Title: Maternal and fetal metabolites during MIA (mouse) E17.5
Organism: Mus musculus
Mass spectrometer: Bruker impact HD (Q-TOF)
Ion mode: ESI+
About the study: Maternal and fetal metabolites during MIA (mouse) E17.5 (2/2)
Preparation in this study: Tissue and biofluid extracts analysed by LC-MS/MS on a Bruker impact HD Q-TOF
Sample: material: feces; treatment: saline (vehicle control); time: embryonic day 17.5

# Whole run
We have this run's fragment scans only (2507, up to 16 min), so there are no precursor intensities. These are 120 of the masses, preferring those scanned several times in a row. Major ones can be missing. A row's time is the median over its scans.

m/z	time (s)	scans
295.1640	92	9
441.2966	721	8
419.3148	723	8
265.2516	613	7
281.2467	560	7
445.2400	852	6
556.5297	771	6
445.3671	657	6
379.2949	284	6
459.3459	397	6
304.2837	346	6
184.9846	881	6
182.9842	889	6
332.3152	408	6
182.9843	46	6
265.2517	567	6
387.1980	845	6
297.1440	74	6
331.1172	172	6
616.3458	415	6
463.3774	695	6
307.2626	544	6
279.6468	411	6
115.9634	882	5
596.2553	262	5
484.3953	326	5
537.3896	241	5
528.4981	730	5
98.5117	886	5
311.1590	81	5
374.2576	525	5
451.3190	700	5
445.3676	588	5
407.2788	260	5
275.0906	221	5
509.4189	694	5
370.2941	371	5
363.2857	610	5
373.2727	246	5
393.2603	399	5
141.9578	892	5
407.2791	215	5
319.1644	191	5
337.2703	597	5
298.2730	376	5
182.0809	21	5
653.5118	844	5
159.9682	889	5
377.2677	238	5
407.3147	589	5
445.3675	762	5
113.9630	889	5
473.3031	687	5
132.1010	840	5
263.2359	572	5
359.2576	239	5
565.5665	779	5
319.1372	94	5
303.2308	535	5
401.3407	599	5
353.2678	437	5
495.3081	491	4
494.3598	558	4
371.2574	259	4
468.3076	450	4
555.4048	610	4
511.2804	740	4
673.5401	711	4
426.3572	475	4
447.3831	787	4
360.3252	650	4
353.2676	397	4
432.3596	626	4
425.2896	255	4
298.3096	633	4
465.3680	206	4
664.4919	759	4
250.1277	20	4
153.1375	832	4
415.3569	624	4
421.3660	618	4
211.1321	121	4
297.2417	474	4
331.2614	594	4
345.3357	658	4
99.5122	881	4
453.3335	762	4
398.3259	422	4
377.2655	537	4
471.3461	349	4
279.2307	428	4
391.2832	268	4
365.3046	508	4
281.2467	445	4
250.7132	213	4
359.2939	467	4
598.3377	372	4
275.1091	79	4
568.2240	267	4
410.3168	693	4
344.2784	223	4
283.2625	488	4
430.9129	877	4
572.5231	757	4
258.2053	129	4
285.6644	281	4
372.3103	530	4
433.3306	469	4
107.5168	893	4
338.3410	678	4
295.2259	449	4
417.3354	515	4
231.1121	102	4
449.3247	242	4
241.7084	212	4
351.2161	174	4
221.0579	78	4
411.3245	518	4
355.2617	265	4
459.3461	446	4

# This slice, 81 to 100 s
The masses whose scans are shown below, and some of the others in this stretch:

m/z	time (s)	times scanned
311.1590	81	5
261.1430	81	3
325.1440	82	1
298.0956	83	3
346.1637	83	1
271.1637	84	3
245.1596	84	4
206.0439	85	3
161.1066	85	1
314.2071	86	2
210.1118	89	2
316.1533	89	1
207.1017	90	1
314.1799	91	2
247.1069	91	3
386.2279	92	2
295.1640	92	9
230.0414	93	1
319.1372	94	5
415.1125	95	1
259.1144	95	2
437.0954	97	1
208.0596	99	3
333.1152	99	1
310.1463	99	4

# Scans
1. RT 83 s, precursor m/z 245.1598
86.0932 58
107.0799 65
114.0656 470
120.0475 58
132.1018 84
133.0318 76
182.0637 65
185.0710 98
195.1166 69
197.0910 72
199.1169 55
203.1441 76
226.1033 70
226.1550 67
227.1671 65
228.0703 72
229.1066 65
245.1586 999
Best ion formula, uncertain: C10H21N4O3+. A better scan would help confirm this.

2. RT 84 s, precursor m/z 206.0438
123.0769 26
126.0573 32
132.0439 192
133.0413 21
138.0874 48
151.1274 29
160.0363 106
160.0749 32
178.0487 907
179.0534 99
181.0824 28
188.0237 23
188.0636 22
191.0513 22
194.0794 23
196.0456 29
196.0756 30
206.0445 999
Ion C10H8NO4+, likely [M+H]+ of C10H7NO4; structure open. A better scan would help confirm this. (p = 0.85).
Annotated peaks:
- 206.0445 C10H8NO4+ precursor
- 178.0487 C9H8NO3+ loss of CO
- 132.0439 C8H6NO+ loss of C2H2O3
Candidates for C10H7NO4 [M+H]+, with the chance of each:
- xanthurenic acid, O=C(O)c1cc(O)c2cccc(O)c2n1, p=0.31
- 6-hydroxykynurenic acid, O=C(O)c1cc(=O)c2cc(O)ccc2[nH]1, p=0.03
- something else, p=0.66

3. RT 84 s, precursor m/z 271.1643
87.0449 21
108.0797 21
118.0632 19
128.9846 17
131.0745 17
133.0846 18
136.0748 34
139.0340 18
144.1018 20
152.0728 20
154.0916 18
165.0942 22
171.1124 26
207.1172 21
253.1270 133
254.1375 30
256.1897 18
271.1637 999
Mass differences fit NH3 to 254.1375. Small ions: 171.1124 C8H15N2O2+, 144.1018 C7H14NO2+, 108.0797 C7H10N+.

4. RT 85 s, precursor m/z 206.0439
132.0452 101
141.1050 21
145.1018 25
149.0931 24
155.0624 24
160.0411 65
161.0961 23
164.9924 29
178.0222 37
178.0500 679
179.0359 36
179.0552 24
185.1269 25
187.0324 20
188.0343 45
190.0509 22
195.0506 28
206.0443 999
Ion C10H8NO4+, likely [M+H]+ of C10H7NO4; structure open. (p = 0.92).
Annotated peaks:
- 206.0443 C10H8NO4+ precursor
- 188.0343 C10H6NO3+ loss of H2O
- 178.0500 C9H8NO3+ loss of CO
Candidates for C10H7NO4 [M+H]+, with the chance of each:
- xanthurenic acid, O=C(O)c1cc(O)c2cccc(O)c2n1, p=0.34
- 6-hydroxykynurenic acid, O=C(O)c1cc(=O)c2cc(O)ccc2[nH]1, p=0.04
- something else, p=0.62

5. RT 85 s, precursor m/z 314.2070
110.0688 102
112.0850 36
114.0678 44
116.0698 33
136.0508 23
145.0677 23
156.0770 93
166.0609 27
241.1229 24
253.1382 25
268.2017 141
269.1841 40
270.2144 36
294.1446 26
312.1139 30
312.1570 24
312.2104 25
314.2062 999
Ion C15H28N3O4+, likely [M+H]+ of C15H27N3O4; structure open.

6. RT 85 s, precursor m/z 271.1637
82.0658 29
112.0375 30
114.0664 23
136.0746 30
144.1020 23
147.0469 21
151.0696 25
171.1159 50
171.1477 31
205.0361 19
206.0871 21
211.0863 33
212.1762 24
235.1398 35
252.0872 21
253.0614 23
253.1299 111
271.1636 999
Small ions: 144.1020 C7H14NO2+.

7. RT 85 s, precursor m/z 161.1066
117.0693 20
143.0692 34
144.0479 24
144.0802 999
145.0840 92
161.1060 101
[M+H]+ of C10H12N2; best candidate, uncertain: Tryptamine, NCCc1c[nH]c2ccccc12. (p = 0.69). Likely class: Indoles and derivatives.
Annotated peaks:
- 161.1060 C10H13N2+ precursor
- 144.0802 C10H10N+ loss of NH3
Candidates for C10H12N2 [M+H]+, with the chance of each:
- Tryptamine, NCCc1c[nH]c2ccccc12, p=0.69
- something else, p=0.31

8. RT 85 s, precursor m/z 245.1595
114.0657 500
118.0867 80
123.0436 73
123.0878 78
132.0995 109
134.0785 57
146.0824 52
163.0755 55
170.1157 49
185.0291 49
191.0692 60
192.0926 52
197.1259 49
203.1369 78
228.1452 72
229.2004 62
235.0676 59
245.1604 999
Best ion formula, uncertain: C10H21N4O3+. A better scan would help confirm this. (p = 0.78).
Annotated peaks:
- 245.1604 C10H21N4O3+ precursor
- 146.0824 C9H10N2+•
- 123.0436 C7H7O2+
- 118.0867 C5H12NO2+ loss of C5H9N3O
- 114.0657 C4H8N3O+ loss of C6H13NO2

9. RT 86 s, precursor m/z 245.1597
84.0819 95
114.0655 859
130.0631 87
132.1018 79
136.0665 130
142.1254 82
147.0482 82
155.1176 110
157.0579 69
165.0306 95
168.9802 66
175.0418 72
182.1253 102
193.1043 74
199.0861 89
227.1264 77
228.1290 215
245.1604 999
Best ion formula, uncertain: C10H21N4O3+. (p = 0.79).
Annotated peaks:
- 245.1604 C10H21N4O3+ precursor
- 155.1176 C8H15N2O+ loss of C2H6N2O2
- 132.1018 C6H14NO2+ loss of C4H7N3O
- 114.0655 C4H8N3O+ loss of C6H13NO2

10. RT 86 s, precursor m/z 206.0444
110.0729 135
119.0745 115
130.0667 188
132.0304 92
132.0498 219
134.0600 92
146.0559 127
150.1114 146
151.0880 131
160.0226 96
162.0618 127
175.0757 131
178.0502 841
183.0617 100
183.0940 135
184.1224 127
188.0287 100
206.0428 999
Best ion formula, uncertain: C10H8NO4+.

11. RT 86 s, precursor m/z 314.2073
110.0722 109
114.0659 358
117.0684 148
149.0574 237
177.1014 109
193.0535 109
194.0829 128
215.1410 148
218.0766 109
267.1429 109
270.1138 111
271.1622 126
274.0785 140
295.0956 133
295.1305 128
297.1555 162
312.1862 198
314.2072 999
Best ion formula, uncertain: C15H28N3O4+. A better scan would help confirm this.

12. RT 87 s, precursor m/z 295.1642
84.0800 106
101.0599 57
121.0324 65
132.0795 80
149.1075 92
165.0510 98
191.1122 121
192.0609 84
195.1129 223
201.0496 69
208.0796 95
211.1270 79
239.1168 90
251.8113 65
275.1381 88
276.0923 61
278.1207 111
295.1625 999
The ion is C15H23N2O4+. A better scan would help confirm this.

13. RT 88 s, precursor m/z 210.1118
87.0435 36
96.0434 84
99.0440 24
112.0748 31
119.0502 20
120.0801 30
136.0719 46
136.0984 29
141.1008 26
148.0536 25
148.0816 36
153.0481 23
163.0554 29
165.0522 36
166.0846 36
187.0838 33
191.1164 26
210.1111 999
Ion C11H16NO3+, likely [M+H]+ of C11H15NO3; structure open.

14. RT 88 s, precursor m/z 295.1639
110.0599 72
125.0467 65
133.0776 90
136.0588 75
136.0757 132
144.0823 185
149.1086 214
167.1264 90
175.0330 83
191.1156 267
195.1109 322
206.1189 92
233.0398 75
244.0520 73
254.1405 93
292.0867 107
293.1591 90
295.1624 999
Small ions: 136.0757 C8H10NO+, 110.0599 C6H8NO+.

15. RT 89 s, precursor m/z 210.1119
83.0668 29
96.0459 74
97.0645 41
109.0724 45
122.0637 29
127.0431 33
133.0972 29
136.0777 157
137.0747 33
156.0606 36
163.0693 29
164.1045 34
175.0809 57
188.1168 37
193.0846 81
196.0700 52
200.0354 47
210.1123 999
Best ion formula, uncertain: C11H16NO3+.

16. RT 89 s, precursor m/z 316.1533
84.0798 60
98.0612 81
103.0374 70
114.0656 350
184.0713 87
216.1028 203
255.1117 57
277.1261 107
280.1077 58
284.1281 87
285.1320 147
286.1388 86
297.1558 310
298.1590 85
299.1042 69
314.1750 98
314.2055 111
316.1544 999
Small ions: 114.0656 C4H8N3O+, 84.0798 C5H10N+.

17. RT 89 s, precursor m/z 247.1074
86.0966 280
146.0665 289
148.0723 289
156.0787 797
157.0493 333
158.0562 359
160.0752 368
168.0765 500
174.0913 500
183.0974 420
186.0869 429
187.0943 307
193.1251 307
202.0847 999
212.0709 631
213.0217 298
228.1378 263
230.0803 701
Mass differences fit NH3 to 230.0803, H2O + NH3 to 212.0709, CH3NO to 202.0847. Small ions: 86.0966 C5H12N+.

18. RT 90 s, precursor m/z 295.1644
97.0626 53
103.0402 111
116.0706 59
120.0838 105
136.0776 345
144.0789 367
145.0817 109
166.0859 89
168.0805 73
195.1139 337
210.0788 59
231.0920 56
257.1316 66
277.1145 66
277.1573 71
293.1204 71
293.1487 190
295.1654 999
The ion is C15H23N2O4+. A better scan would help confirm this.

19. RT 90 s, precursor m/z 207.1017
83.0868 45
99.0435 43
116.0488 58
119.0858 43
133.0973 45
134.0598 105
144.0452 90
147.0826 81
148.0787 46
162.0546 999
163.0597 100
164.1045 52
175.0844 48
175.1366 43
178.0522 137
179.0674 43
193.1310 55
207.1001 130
Best ion formula, uncertain: C12H15O3+. This spectrum alone may not be enough to confirm it. Some main peaks are unassigned, so the spectrum may be mixed.

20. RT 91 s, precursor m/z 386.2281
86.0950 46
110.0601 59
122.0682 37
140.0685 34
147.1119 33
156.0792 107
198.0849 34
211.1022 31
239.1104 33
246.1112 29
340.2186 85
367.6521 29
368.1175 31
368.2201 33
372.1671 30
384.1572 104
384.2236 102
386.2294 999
Small ions: 147.1119 C6H15N2O2+, 110.0601 C6H8NO+.

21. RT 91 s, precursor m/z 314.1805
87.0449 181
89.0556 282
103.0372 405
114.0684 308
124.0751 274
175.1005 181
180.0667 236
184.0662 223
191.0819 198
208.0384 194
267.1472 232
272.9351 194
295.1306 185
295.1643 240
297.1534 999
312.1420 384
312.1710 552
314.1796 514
Mass differences fit NH3 to 297.1534.

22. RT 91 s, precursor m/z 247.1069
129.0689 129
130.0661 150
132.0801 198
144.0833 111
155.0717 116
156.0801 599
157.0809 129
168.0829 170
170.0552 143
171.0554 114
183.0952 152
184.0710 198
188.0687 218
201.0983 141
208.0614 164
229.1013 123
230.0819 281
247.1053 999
Small ions: 156.0801 C11H10N+, 132.0801 C9H10N+, 129.0689 C10H9+.

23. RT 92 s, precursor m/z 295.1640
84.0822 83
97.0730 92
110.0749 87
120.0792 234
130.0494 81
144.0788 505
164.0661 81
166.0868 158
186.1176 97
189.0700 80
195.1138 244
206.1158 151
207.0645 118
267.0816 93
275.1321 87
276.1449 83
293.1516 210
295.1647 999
Best ion formula, uncertain: C15H23N2O4+. A better scan would help confirm this.

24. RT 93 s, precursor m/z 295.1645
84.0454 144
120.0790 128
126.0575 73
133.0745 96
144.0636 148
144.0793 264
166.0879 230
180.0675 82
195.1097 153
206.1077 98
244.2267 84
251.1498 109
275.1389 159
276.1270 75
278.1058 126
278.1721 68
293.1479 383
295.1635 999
Best ion formula, uncertain: C15H23N2O4+.

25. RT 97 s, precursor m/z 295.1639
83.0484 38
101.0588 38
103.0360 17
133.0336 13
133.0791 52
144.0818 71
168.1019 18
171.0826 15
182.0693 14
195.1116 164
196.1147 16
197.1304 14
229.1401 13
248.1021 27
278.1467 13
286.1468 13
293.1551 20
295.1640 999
Tentatively H-Leu-Tyr-OH, CC(C)CC(N)C(=O)NC(Cc1ccc(O)cc1)C(=O)O or a related isomer (C15H22N2O4, [M+H]+). A better scan would help confirm this. (p = 0.52).
Annotated peaks:
- 295.1640 C15H23N2O4+ precursor
- 195.1116 C10H15N2O2+ loss of C5H8O2
- 168.1019 C9H14NO2+ loss of C6H9NO2
- 101.0588 C5H9O2+ loss of C10H14N2O2
- 83.0484 C5H7O+

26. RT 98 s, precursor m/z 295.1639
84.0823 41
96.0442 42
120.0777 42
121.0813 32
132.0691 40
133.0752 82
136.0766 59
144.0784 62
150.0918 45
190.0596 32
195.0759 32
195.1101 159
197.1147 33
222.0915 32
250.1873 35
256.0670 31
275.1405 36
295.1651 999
Best ion formula, uncertain: C15H23N2O4+. A better scan would help confirm this.

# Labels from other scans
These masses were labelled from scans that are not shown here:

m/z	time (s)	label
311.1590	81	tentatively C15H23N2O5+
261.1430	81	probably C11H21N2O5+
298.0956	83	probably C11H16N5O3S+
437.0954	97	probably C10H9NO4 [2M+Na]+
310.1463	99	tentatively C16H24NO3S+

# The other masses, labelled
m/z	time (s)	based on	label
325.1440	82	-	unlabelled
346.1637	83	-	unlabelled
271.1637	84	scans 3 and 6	unlabelled
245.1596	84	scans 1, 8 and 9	tentatively C10H21N4O3+
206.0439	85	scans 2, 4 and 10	probably C10H7NO4 [M+H]+
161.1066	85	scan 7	tentatively Tryptamine, C10H12N2 [M+H]+
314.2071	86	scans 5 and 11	probably C15H27N3O4 [M+H]+
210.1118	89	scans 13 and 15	probably C11H15NO3 [M+H]+
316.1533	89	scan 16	unlabelled
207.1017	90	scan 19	tentatively C12H15O3+ (the spectrum may be mixed)
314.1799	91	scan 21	unlabelled
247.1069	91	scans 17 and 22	unlabelled
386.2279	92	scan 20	unlabelled
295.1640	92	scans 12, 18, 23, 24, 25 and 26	tentatively H-Leu-Tyr-OH or an isomer, C15H22N2O4 [M+H]+
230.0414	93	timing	probably [M+Na]+ of the molecule that gives 437.0954 (C10H9NO4)
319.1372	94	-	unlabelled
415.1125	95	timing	probably [2M+H]+ of the molecule that gives 437.0954 (C10H9NO4)
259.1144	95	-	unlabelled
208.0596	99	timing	probably [M+H]+ of the molecule that gives 437.0954 (C10H9NO4)
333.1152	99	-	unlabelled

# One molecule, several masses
- At 97 s, 4 masses probably come from one molecule, C10H9NO4: 437.0954 [2M+Na]+, 208.0596 [M+H]+, 230.0414 [M+Na]+ and 415.1125 [2M+H]+.